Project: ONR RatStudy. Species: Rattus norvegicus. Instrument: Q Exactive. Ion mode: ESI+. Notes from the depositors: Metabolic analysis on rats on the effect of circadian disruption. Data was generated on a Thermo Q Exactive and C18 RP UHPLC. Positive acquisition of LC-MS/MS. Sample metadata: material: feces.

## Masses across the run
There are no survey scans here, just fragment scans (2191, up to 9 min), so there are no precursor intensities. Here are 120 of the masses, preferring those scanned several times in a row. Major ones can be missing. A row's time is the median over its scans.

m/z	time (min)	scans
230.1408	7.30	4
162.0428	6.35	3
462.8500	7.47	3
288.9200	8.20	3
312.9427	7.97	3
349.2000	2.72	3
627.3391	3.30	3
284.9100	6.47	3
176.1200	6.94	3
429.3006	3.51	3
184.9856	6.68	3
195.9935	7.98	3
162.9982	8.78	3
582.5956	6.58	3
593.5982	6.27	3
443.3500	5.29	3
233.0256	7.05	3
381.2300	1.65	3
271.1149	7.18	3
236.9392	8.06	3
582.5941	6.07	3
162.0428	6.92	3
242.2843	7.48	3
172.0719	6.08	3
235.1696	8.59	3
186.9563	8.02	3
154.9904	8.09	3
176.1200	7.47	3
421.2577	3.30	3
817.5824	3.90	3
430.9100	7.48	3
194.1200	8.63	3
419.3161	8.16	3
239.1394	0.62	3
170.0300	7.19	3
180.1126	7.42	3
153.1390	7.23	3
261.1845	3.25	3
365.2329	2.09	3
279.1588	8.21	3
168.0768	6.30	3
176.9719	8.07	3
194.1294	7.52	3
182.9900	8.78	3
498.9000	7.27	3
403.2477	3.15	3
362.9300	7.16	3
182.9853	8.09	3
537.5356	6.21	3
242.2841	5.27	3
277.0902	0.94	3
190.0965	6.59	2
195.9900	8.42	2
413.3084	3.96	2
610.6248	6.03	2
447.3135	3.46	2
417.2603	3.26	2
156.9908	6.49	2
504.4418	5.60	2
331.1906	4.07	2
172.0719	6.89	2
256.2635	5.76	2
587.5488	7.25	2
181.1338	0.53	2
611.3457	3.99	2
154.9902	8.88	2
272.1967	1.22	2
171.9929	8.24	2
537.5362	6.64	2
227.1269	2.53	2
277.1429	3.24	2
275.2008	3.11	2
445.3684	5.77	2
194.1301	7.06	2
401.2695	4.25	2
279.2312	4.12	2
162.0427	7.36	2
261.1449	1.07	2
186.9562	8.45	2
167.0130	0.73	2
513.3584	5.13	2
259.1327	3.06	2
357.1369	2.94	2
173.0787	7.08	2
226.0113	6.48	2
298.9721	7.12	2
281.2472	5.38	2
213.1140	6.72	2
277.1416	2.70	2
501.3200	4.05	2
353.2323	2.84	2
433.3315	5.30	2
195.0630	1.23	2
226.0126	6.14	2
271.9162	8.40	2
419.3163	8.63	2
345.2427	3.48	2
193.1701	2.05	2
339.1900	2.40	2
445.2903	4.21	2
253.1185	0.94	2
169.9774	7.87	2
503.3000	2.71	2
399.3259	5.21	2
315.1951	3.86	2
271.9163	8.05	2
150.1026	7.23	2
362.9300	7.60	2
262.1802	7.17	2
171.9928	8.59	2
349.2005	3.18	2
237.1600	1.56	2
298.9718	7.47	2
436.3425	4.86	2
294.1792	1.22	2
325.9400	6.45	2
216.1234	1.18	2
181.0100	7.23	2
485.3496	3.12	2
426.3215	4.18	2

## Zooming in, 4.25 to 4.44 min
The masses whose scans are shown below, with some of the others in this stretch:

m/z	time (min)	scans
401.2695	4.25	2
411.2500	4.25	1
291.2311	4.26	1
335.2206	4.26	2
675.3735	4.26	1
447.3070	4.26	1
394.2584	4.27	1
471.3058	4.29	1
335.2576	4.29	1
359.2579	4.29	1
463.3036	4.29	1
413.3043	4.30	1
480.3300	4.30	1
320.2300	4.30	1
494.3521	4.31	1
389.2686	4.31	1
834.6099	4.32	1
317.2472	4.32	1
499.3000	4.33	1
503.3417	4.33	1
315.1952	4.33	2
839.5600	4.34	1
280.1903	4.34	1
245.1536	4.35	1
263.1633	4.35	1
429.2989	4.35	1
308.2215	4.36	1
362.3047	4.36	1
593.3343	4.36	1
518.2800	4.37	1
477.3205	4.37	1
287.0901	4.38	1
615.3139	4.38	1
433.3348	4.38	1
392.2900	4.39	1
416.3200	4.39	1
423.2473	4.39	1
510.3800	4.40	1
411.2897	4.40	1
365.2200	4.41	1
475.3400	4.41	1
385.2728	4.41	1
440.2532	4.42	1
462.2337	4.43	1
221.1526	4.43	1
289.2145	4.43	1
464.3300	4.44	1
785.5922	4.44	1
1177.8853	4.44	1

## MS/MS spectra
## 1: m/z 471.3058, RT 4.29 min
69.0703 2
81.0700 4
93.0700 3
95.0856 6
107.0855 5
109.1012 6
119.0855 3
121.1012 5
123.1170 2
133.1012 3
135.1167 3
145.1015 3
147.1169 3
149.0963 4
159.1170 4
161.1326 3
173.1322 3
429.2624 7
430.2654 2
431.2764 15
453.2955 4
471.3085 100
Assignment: C27H44NaO5+; most likely C27H44O5 as [M+Na]+. No structure assigned. Confidence 0.98.
Peak assignments:
69.0703 = C5H9+
81.0700 = C6H9+
93.0700 = C7H9+
95.0856 = C7H11+
107.0855 = C8H11+
109.1012 = C8H13+
119.0855 = C9H11+
123.1170 = C9H15+
133.1012 = C10H13+
135.1167 = C10H15+
145.1015 = C11H13+
147.1169 = C11H15+
149.0963 = C10H13O+
159.1170 = C12H15+
161.1326 = C12H17+
173.1322 = C13H17+
429.2624 = C24H38NaO5+ loss of C3H6
431.2764 = C24H40NaO5+ loss of C3H4
453.2955 = C27H42NaO4+ loss of H2O
471.3085 = C27H44NaO5+ (precursor)

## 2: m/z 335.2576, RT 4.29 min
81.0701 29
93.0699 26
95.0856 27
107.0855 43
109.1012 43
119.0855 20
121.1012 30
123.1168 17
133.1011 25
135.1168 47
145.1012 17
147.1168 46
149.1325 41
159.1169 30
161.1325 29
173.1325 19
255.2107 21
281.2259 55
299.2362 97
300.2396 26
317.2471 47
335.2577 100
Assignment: Level 3: C21H34O3 | [M+H]+ | 11-Keto-pregnanediol or isomer | CC(O)C1CCC2C3CCC4CC(O)CCC4(C)C3C(=O)CC12C. (Steroids and steroid derivatives).
Peak assignments:
95.0856 = C7H11+
107.0855 = C8H11+
109.1012 = C8H13+
119.0855 = C9H11+
123.1168 = C9H15+
133.1011 = C10H13+
135.1168 = C10H15+
145.1012 = C11H13+ loss of C10H22O3
147.1168 = C11H15+ loss of C10H20O3
149.1325 = C11H17+ loss of C10H18O3
159.1169 = C12H15+ loss of C9H20O3
161.1325 = C12H17+ loss of C9H18O3
173.1325 = C13H17+ loss of C8H18O3
255.2107 = C19H27+
281.2259 = C21H29+ loss of 3 H2O
299.2362 = C21H31O+ loss of 2 H2O
317.2471 = C21H33O2+ loss of H2O
335.2577 = C21H35O3+ (precursor)

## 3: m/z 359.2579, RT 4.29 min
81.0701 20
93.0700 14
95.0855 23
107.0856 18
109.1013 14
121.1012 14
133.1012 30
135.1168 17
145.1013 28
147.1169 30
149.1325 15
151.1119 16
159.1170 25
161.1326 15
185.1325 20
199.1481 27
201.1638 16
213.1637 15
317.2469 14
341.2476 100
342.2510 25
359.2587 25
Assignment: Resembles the [M+H-H2O]+ spectrum of a known compound (CC(C=CC(=O)O)C1CCC2C3C(O)CC4CC(O)CCC4(C)C3CCC12C, m/z 373.2737); the precursor differs by -CH2. Ion formula C23H35O3+. Treat the relationship as a lead only.
Peak assignments:
81.0701 = C6H9+
93.0700 = C7H9+
95.0855 = C7H11+
107.0856 = C8H11+
109.1013 = C8H13+
133.1012 = C10H13+
135.1168 = C10H15+
145.1013 = C11H13+
147.1169 = C11H15+
149.1325 = C11H17+
159.1170 = C12H15+
161.1326 = C12H17+ loss of C11H18O3
185.1325 = C14H17+ loss of C9H18O3
199.1481 = C15H19+ loss of C8H16O3
201.1638 = C15H21+ loss of C8H14O3
213.1637 = C16H21+ loss of C7H14O3
341.2476 = C23H33O2+ loss of H2O
359.2587 = C23H35O3+ (precursor)

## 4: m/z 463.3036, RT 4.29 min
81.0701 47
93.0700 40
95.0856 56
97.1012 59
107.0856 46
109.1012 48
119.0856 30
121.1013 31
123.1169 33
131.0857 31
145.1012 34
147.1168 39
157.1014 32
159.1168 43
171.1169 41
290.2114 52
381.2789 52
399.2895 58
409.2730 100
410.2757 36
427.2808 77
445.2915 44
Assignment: Ion formula C27H43O6+; adduct and structure open. Confidence 1.00.
Peak assignments:
81.0701 = C6H9+
93.0700 = C7H9+
95.0856 = C7H11+
97.1012 = C7H13+
107.0856 = C8H11+
109.1012 = C8H13+
119.0856 = C9H11+
123.1169 = C9H15+
131.0857 = C10H11+
145.1012 = C11H13+
147.1168 = C11H15+
157.1014 = C12H13+
159.1168 = C12H15+
171.1169 = C13H15+
381.2789 = C26H37O2+
399.2895 = C26H39O3+ loss of CH2O2 + H2O
409.2730 = C27H37O3+ loss of 3 H2O

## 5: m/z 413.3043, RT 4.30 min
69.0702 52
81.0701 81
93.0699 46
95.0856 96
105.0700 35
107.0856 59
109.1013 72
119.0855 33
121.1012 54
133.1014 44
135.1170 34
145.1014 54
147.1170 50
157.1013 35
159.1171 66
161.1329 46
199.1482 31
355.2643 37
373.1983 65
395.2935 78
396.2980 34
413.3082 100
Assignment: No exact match. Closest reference: 9-acetyl-17-hydroxy-10,14-dimethyl-20-oxahexacyclo[11.9.0.0<2,10>.0<4,9>.0<14, 19>.0<19,21>]docosane, CC(=O)C12CCCCC1CC1C3CC4OC45CC(O)CCC5(C)C3CCC12C ([M+H-H2O]+ 369.2788), shifted by +44.0262 (+C2H4O). Ion formula C27H41O3+. The link is tentative.
Peak assignments:
81.0701 = C6H9+
93.0699 = C7H9+
95.0856 = C7H11+
105.0700 = C8H9+
107.0856 = C8H11+
109.1013 = C8H13+
119.0855 = C9H11+
133.1014 = C10H13+
135.1170 = C10H15+
145.1014 = C11H13+
147.1170 = C11H15+
157.1013 = C12H13+
159.1171 = C12H15+
161.1329 = C12H17+
199.1482 = C15H19+
395.2935 = C27H39O2+ loss of H2O
413.3082 = C27H41O3+ (precursor)

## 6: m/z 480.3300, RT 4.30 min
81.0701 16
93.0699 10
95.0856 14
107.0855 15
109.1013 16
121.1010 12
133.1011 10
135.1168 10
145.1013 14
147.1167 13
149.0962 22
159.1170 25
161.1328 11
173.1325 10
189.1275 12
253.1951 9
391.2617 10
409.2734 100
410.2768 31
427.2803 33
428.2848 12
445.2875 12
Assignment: C27H46NO6+; most likely C27H42O6 as [M+NH4]+. No structure assigned. This scan alone may not settle the call. Confidence 0.84.
Peak assignments:
81.0701 = C6H9+
93.0699 = C7H9+
95.0856 = C7H11+
107.0855 = C8H11+
109.1013 = C8H13+
133.1011 = C10H13+
135.1168 = C10H15+
145.1013 = C11H13+
147.1167 = C11H15+
149.0962 = C10H13O+
159.1170 = C12H15+
161.1328 = C12H17+
173.1325 = C13H17+
189.1275 = C13H17O+
253.1951 = C19H25+
391.2617 = C27H35O2+
409.2734 = C27H37O3+

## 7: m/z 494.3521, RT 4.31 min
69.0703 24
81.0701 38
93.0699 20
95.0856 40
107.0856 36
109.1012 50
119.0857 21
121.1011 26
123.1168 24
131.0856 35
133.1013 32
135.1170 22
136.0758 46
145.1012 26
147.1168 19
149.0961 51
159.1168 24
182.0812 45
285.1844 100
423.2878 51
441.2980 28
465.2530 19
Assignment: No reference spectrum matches. Formula: undetermined. Fragments with one fitting formula: 159.1168 C12H15+, 147.1168 C11H15+, 145.1012 C11H13+, 135.1170 C10H15+, 133.1013 C10H13+, 131.0856 C10H11+, 123.1168 C9H15+, 119.0857 C9H11+, 109.1012 C8H13+, 107.0856 C8H11+, 95.0856 C7H11+, 93.0699 C7H9+, 81.0701 C6H9+, 69.0703 C5H9+.

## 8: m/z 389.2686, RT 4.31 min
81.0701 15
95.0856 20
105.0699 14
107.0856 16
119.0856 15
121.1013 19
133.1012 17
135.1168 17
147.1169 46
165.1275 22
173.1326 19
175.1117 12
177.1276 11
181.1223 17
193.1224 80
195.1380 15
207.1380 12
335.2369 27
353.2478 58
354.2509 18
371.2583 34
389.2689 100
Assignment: Ion formula C24H37O4+; adduct and structure open. Confidence 1.00. Likely class: Steroids and steroid derivatives.
Peak assignments:
81.0701 = C6H9+
95.0856 = C7H11+
105.0699 = C8H9+
107.0856 = C8H11+
119.0856 = C9H11+
133.1012 = C10H13+
135.1168 = C10H15+
147.1169 = C11H15+
165.1275 = C11H17O+
173.1326 = C13H17+
175.1117 = C12H15O+
177.1276 = C12H17O+
181.1223 = C11H17O2+
193.1224 = C12H17O2+ loss of C12H20O2
195.1380 = C12H19O2+ loss of C12H18O2
207.1380 = C13H19O2+ loss of C11H18O2
335.2369 = C24H31O+ loss of 3 H2O
353.2478 = C24H33O2+ loss of 2 H2O
371.2583 = C24H35O3+ loss of H2O
389.2689 = C24H37O4+ (precursor)

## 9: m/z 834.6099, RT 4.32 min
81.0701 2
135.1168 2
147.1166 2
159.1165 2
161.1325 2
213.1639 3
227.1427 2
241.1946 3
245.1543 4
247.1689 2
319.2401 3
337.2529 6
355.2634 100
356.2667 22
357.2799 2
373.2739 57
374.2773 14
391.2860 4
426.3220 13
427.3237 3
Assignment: Ion formula C48H84NO10+; adduct and structure open. Confidence 0.95.
Peak assignments:
337.2529 = C24H33O+
355.2634 = C24H35O2+
373.2739 = C24H37O3+
391.2860 = C24H39O4+
426.3220 = C24H44NO5+

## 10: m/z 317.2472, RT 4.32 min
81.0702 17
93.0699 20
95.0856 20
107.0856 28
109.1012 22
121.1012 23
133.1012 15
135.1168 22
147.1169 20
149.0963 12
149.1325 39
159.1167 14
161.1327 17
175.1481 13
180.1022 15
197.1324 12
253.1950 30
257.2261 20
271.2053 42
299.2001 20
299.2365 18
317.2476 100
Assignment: Appears at about the same time as scan 2, and together they fit one molecule, C21H34O3, as [M+H]+ there and [M+H-H2O]+ here. So this ion is probably C21H33O2+.
Peak assignments:
81.0702 = C6H9+
93.0699 = C7H9+
95.0856 = C7H11+
107.0856 = C8H11+
109.1012 = C8H13+
133.1012 = C10H13+ loss of C11H20O2
135.1168 = C10H15+ loss of C11H18O2
147.1169 = C11H15+ loss of C10H18O2
149.0963 = C10H13O+ loss of C11H20O
149.1325 = C11H17+ loss of C10H16O2
159.1167 = C12H15+ loss of C9H18O2
161.1327 = C12H17+ loss of C9H16O2
175.1481 = C13H19+ loss of C8H14O2
253.1950 = C19H25+
257.2261 = C19H29+ loss of C2H4O2
271.2053 = C19H27O+ loss of C2H6O
299.2365 = C21H31O+ loss of H2O
317.2476 = C21H33O2+ (precursor)

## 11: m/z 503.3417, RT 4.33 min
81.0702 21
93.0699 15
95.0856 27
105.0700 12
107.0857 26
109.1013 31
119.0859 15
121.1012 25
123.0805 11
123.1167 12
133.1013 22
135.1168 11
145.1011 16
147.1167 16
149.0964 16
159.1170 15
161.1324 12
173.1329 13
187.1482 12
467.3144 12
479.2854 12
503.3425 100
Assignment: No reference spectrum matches. Candidate ion formulas, none certain: C36H43N2+ 0.13. Fragments with one fitting formula: 173.1329 C13H17+, 161.1324 C12H17+, 159.1170 C12H15+, 149.0964 C10H13O+, 147.1167 C11H15+, 145.1011 C11H13+, 135.1168 C10H15+, 133.1013 C10H13+, 123.1167 C9H15+, 119.0859 C9H11+, 109.1013 C8H13+, 107.0857 C8H11+, 105.0700 C8H9+, 95.0856 C7H11+, 93.0699 C7H9+, 81.0702 C6H9+.

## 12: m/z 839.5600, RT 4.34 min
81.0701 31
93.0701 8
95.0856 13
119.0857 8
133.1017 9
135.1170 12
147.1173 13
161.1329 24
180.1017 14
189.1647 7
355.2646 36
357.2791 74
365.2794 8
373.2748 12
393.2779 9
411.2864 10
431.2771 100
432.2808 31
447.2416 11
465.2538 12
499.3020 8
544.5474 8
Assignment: Tentative composition C48H80NaO10+. This scan alone may not settle the call. Confidence 0.70.
Peak assignments:
81.0701 = C6H9+
93.0701 = C7H9+
95.0856 = C7H11+
119.0857 = C9H11+
133.1017 = C10H13+
135.1170 = C10H15+
147.1173 = C11H15+
161.1329 = C12H17+
189.1647 = C14H21+
355.2646 = C24H35O2+
357.2791 = C24H37O2+
365.2794 = C24H38NaO+
373.2748 = C24H37O3+
411.2864 = C25H40NaO3+
499.3020 = C28H44NaO6+

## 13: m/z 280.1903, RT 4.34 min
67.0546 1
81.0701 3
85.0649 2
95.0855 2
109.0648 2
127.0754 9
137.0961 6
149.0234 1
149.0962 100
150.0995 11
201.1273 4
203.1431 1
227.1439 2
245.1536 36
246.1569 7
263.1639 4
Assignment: Ion formula C16H26NO3+; adduct and structure open. Confidence 1.00.
Peak assignments:
127.0754 = C7H11O2+ loss of C9H15NO
137.0961 = C9H13O+ loss of C7H13NO2
149.0962 = C10H13O+ loss of C6H13NO2
245.1536 = C16H21O2+ loss of H2O + NH3
263.1639 = C16H23O3+ loss of NH3

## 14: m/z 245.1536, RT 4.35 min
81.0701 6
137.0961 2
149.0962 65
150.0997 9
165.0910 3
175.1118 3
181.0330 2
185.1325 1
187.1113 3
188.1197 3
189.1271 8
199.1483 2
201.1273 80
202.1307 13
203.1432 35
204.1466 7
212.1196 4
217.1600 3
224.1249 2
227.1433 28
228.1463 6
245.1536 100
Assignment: Ion formula C16H21O2+; adduct and structure open. Confidence 1.00. Likely class: Benzopyrans.
Peak assignments:
81.0701 = C6H9+ loss of C10H12O2
149.0962 = C10H13O+ loss of C6H8O
165.0910 = C10H13O2+ loss of C6H8
175.1118 = C12H15O+ loss of C4H6O
189.1271 = C13H17O+ loss of C3H4O
201.1273 = C14H17O+ loss of C2H4O
203.1432 = C14H19O+ loss of C2H2O
227.1433 = C16H19O+ loss of H2O
245.1536 = C16H21O2+ (precursor)

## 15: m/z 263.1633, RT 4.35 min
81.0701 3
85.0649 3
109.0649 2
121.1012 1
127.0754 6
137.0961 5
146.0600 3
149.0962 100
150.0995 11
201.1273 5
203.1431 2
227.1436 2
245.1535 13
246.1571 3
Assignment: Ion formula C16H23O3+; adduct and structure open. Confidence 1.00.
Peak assignments:
127.0754 = C7H11O2+ loss of C9H12O
137.0961 = C9H13O+ loss of C7H10O2
149.0962 = C10H13O+ loss of C6H10O2
201.1273 = C14H17O+ loss of C2H6O2
245.1535 = C16H21O2+ loss of H2O

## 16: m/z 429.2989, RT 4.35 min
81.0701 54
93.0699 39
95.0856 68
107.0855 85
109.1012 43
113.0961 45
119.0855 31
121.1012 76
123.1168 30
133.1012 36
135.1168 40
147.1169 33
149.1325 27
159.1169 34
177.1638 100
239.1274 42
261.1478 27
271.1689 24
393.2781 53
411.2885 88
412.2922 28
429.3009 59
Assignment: Ion formula C27H41O4+; adduct and structure open. Confidence 1.00.
Peak assignments:
81.0701 = C6H9+
93.0699 = C7H9+
95.0856 = C7H11+
107.0855 = C8H11+
109.1012 = C8H13+
113.0961 = C7H13O+
119.0855 = C9H11+
123.1168 = C9H15+
133.1012 = C10H13+
135.1168 = C10H15+
147.1169 = C11H15+
149.1325 = C11H17+
159.1169 = C12H15+
177.1638 = C13H21+
239.1274 = C13H19O4+ loss of C14H22
261.1478 = C16H21O3+ loss of C11H20O
271.1689 = C18H23O2+ loss of C9H18O2
393.2781 = C27H37O2+ loss of 2 H2O
411.2885 = C27H39O3+ loss of H2O
429.3009 = C27H41O4+ (precursor)

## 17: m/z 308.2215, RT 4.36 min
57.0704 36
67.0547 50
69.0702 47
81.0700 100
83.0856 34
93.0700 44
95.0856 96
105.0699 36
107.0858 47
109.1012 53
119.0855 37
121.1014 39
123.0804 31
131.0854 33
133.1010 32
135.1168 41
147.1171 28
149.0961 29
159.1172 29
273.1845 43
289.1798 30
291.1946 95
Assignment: Tentative composition C18H30NO3+. Confidence 0.81.
Peak assignments:
57.0704 = C4H9+
67.0547 = C5H7+
69.0702 = C5H9+
81.0700 = C6H9+
83.0856 = C6H11+
93.0700 = C7H9+
95.0856 = C7H11+
105.0699 = C8H9+
107.0858 = C8H11+
109.1012 = C8H13+ loss of C10H17NO3
119.0855 = C9H11+ loss of C9H19NO3
123.0804 = C8H11O+ loss of C10H19NO2
131.0854 = C10H11+ loss of C8H19NO3
133.1010 = C10H13+ loss of C8H17NO3
135.1168 = C10H15+ loss of C8H15NO3
147.1171 = C11H15+ loss of C7H15NO3
149.0961 = C10H13O+ loss of C8H17NO2
159.1172 = C12H15+ loss of C6H15NO3
273.1845 = C18H25O2+ loss of H2O + NH3
291.1946 = C18H27O3+ loss of NH3

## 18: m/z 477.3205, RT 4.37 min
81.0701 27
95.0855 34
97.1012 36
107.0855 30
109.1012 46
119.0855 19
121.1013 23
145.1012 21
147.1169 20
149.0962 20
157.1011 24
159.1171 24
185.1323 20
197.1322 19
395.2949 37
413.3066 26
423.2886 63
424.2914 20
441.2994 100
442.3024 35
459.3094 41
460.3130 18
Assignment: Ion formula C28H45O6+; adduct and structure open. Confidence 0.99.
Peak assignments:
81.0701 = C6H9+
95.0855 = C7H11+
97.1012 = C7H13+
107.0855 = C8H11+
109.1012 = C8H13+
119.0855 = C9H11+
145.1012 = C11H13+
147.1169 = C11H15+
149.0962 = C10H13O+
157.1011 = C12H13+
159.1171 = C12H15+
185.1323 = C14H17+
197.1322 = C15H17+
395.2949 = C27H39O2+
413.3066 = C27H41O3+ loss of CH2O2 + H2O
423.2886 = C28H39O3+ loss of 3 H2O
441.2994 = C28H41O4+ loss of 2 H2O
459.3094 = C28H43O5+ loss of H2O

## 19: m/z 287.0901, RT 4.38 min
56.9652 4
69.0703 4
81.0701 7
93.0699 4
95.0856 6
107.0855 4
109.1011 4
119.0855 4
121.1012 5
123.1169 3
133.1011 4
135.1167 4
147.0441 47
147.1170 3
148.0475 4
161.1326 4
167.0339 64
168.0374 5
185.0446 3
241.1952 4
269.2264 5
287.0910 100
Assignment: Level 3: C16H14O5 | [M+H]+ | Sakuranetin or isomer | COc1cc(O)c2c(c1)OC(c1ccc(O)cc1)CC2=O. Class: Flavonoids.
Peak assignments:
147.0441 = C9H7O2+ loss of C7H8O3
167.0339 = C8H7O4+ loss of C8H8O
287.0910 = C16H15O5+ (precursor)

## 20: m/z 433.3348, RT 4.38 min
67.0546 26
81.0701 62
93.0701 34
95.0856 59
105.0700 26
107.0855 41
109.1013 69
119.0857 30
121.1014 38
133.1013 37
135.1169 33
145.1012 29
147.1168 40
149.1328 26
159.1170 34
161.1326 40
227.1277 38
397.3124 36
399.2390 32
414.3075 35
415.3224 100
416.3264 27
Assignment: Ion formula C27H45O4+; adduct and structure open. Confidence 1.00.
Structure candidates for C27H44O4 [M+H]+, most likely first:
Calcitetrol, C=C1C(=CC=C2CCCC3(C)C2CCC3C(C)CCC(O)C(C)(C)O)CC(O)CC1O (0.27)
C=C1CCC(O)CC1=CC=C1CCCC2(C)C1CCC2C(C)CCC(O)C(C)(O)CO (0.05)
1alpha,23S,25-trihydroxycholecalciferol, C=C1C(=CC=C2CCCC3(C)C2CCC3C(C)CC(O)CC(C)(C)O)CC(O)CC1O (0.04)
something else (0.64)
Peak assignments:
67.0546 = C5H7+
81.0701 = C6H9+
93.0701 = C7H9+
95.0856 = C7H11+
105.0700 = C8H9+
107.0855 = C8H11+
109.1013 = C8H13+
119.0857 = C9H11+
133.1013 = C10H13+
135.1169 = C10H15+
145.1012 = C11H13+
147.1168 = C11H15+
149.1328 = C11H17+
159.1170 = C12H15+
161.1326 = C12H17+
227.1277 = C12H19O4+
397.3124 = C27H41O2+ loss of 2 H2O
415.3224 = C27H43O3+ loss of H2O

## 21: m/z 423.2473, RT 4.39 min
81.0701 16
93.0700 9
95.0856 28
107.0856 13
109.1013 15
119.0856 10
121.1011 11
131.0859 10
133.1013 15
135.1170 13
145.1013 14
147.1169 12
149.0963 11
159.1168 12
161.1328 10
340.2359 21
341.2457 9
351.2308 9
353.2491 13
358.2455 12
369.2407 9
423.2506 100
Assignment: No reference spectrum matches. Formula: undetermined. Fragments with one fitting formula: 161.1328 C12H17+, 159.1168 C12H15+, 147.1169 C11H15+, 145.1013 C11H13+, 135.1170 C10H15+, 133.1013 C10H13+, 131.0859 C10H11+, 119.0856 C9H11+, 109.1013 C8H13+, 107.0856 C8H11+, 95.0856 C7H11+, 93.0700 C7H9+, 81.0701 C6H9+.

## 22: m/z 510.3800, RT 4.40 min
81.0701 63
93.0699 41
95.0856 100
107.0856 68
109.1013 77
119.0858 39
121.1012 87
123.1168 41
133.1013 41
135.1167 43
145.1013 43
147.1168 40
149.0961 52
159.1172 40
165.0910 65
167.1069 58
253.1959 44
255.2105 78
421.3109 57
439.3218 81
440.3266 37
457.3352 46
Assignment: C29H52NO6+; most likely C29H48O6 as [M+NH4]+. No structure assigned. Confidence 0.94. Likely class: Steroids and steroid derivatives.
Peak assignments:
81.0701 = C6H9+
93.0699 = C7H9+
95.0856 = C7H11+
107.0856 = C8H11+
109.1013 = C8H13+
119.0858 = C9H11+
123.1168 = C9H15+
133.1013 = C10H13+
135.1167 = C10H15+
145.1013 = C11H13+
147.1168 = C11H15+
149.0961 = C10H13O+
159.1172 = C12H15+
165.0910 = C10H13O2+
167.1069 = C10H15O2+
253.1959 = C19H25+
255.2105 = C19H27+
421.3109 = C29H41O2+
439.3218 = C29H43O3+

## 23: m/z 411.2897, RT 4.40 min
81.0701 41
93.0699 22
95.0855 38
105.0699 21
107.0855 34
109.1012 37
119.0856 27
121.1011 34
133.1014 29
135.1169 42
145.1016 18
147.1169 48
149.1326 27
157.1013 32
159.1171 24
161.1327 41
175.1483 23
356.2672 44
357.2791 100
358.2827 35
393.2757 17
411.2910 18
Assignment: Ion formula C27H39O3+; adduct and structure open. This scan alone may not settle the call. Confidence 0.95.
Peak assignments:
81.0701 = C6H9+
93.0699 = C7H9+
95.0855 = C7H11+
105.0699 = C8H9+
107.0855 = C8H11+
109.1012 = C8H13+
119.0856 = C9H11+
133.1014 = C10H13+
135.1169 = C10H15+
145.1016 = C11H13+
147.1169 = C11H15+
149.1326 = C11H17+
157.1013 = C12H13+
159.1171 = C12H15+
161.1327 = C12H17+
175.1483 = C13H19+
357.2791 = C24H37O2+ loss of C3H2O
411.2910 = C27H39O3+ (precursor)

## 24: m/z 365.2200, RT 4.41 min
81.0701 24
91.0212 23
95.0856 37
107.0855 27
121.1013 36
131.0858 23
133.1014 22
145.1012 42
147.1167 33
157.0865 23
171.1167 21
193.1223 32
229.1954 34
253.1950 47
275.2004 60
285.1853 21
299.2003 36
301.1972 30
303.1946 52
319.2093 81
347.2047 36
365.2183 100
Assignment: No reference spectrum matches. Formula: undetermined. Fragments with one fitting formula: 171.1167 C13H15+, 157.0865 C8H13O3+, 147.1167 C11H15+, 145.1012 C11H13+, 133.1014 C10H13+, 131.0858 C10H11+, 107.0855 C8H11+, 95.0856 C7H11+, 81.0701 C6H9+.

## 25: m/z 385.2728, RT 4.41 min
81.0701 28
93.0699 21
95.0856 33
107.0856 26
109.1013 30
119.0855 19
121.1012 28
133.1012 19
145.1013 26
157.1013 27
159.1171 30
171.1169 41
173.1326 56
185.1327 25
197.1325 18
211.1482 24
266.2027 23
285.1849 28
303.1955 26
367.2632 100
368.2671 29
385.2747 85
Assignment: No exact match. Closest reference: 1beta,3alpha,7alpha-Trihydroxy-5beta-cholan-24-oic Acid, CC(CCC(=O)O)C1CCC2C3C(O)CC4CC(O)CC(O)C4(C)C3CCC12C ([M+H-2H2O]+ 373.2737), shifted by +12.0000 (+C). Ion formula C25H37O3+. Treat the relationship as a lead only.
Peak assignments:
95.0856 = C7H11+
107.0856 = C8H11+
109.1013 = C8H13+
119.0855 = C9H11+
133.1012 = C10H13+
145.1013 = C11H13+
157.1013 = C12H13+
159.1171 = C12H15+
171.1169 = C13H15+
173.1326 = C13H17+
185.1327 = C14H17+
197.1325 = C15H17+ loss of C10H20O3
211.1482 = C16H19+ loss of C9H18O3
266.2027 = C20H26+•
285.1849 = C19H25O2+ loss of C6H12O
367.2632 = C25H35O2+ loss of H2O
385.2747 = C25H37O3+ (precursor)

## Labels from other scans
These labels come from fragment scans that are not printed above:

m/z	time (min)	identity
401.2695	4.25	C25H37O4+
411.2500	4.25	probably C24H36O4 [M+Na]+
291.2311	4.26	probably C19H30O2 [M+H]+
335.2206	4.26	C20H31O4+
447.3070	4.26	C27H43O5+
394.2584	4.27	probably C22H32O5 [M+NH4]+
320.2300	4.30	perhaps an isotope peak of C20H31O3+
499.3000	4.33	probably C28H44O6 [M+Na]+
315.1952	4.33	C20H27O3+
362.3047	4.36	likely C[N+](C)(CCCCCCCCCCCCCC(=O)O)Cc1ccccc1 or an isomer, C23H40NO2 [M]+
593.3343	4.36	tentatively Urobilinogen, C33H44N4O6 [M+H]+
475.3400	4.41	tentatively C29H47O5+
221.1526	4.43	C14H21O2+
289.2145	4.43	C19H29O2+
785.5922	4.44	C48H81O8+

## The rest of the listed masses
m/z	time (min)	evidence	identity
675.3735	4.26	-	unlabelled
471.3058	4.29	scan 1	probably C27H44O5 [M+Na]+
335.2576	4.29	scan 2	tentatively 11-Keto-pregnanediol or an isomer, C21H34O3 [M+H]+
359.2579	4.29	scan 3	C23H35O3+
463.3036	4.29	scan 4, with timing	probably [M+H]+ of the molecule that gives 480.3300 (C27H42O6)
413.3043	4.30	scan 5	C27H41O3+
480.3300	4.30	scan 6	probably C27H42O6 [M+NH4]+
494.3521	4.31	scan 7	unlabelled
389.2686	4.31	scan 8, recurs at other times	C24H37O4+ (perhaps background, or a peak's tail)
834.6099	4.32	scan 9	C48H84NO10+
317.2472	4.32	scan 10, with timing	probably [M+H-H2O]+ of the molecule that gives 335.2576 (tentatively 11-Keto-pregnanediol or an isomer)
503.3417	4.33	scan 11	unlabelled
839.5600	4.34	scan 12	tentatively C48H80NaO10+
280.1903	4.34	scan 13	C16H26NO3+
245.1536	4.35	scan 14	C16H21O2+
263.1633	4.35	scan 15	C16H23O3+
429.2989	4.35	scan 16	C27H41O4+
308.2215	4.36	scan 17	tentatively C18H30NO3+
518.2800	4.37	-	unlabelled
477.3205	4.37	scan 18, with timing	probably [M+H]+ of the molecule that gives 499.3000 (C28H44O6)
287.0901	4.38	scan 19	tentatively Sakuranetin or an isomer, C16H14O5 [M+H]+
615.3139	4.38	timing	probably [M+Na]+ of the molecule that gives 593.3343 (tentatively Urobilinogen)
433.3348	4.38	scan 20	C27H45O4+
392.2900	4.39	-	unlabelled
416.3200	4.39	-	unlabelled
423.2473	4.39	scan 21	unlabelled
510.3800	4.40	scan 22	probably C29H48O6 [M+NH4]+
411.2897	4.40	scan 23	probably C27H39O3+
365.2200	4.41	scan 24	unlabelled
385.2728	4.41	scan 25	C25H37O3+
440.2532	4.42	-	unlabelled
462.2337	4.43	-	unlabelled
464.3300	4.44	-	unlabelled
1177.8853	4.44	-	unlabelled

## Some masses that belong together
- At 4.29 min, 2 masses probably come from one molecule, tentatively 11-Keto-pregnanediol or an isomer (C21H34O3): 335.2576 [M+H]+ and 317.2472 [M+H-H2O]+.
- At 4.30 min, 2 masses probably come from one molecule, C27H42O6: 480.3300 [M+NH4]+ and 463.3036 [M+H]+.
- At 4.33 min, 2 masses probably come from one molecule, C28H44O6: 499.3000 [M+Na]+ and 477.3205 [M+H]+.
- At 4.36 min, 2 masses probably come from one molecule, tentatively Urobilinogen (C33H44N4O6): 593.3343 [M+H]+ and 615.3139 [M+Na]+.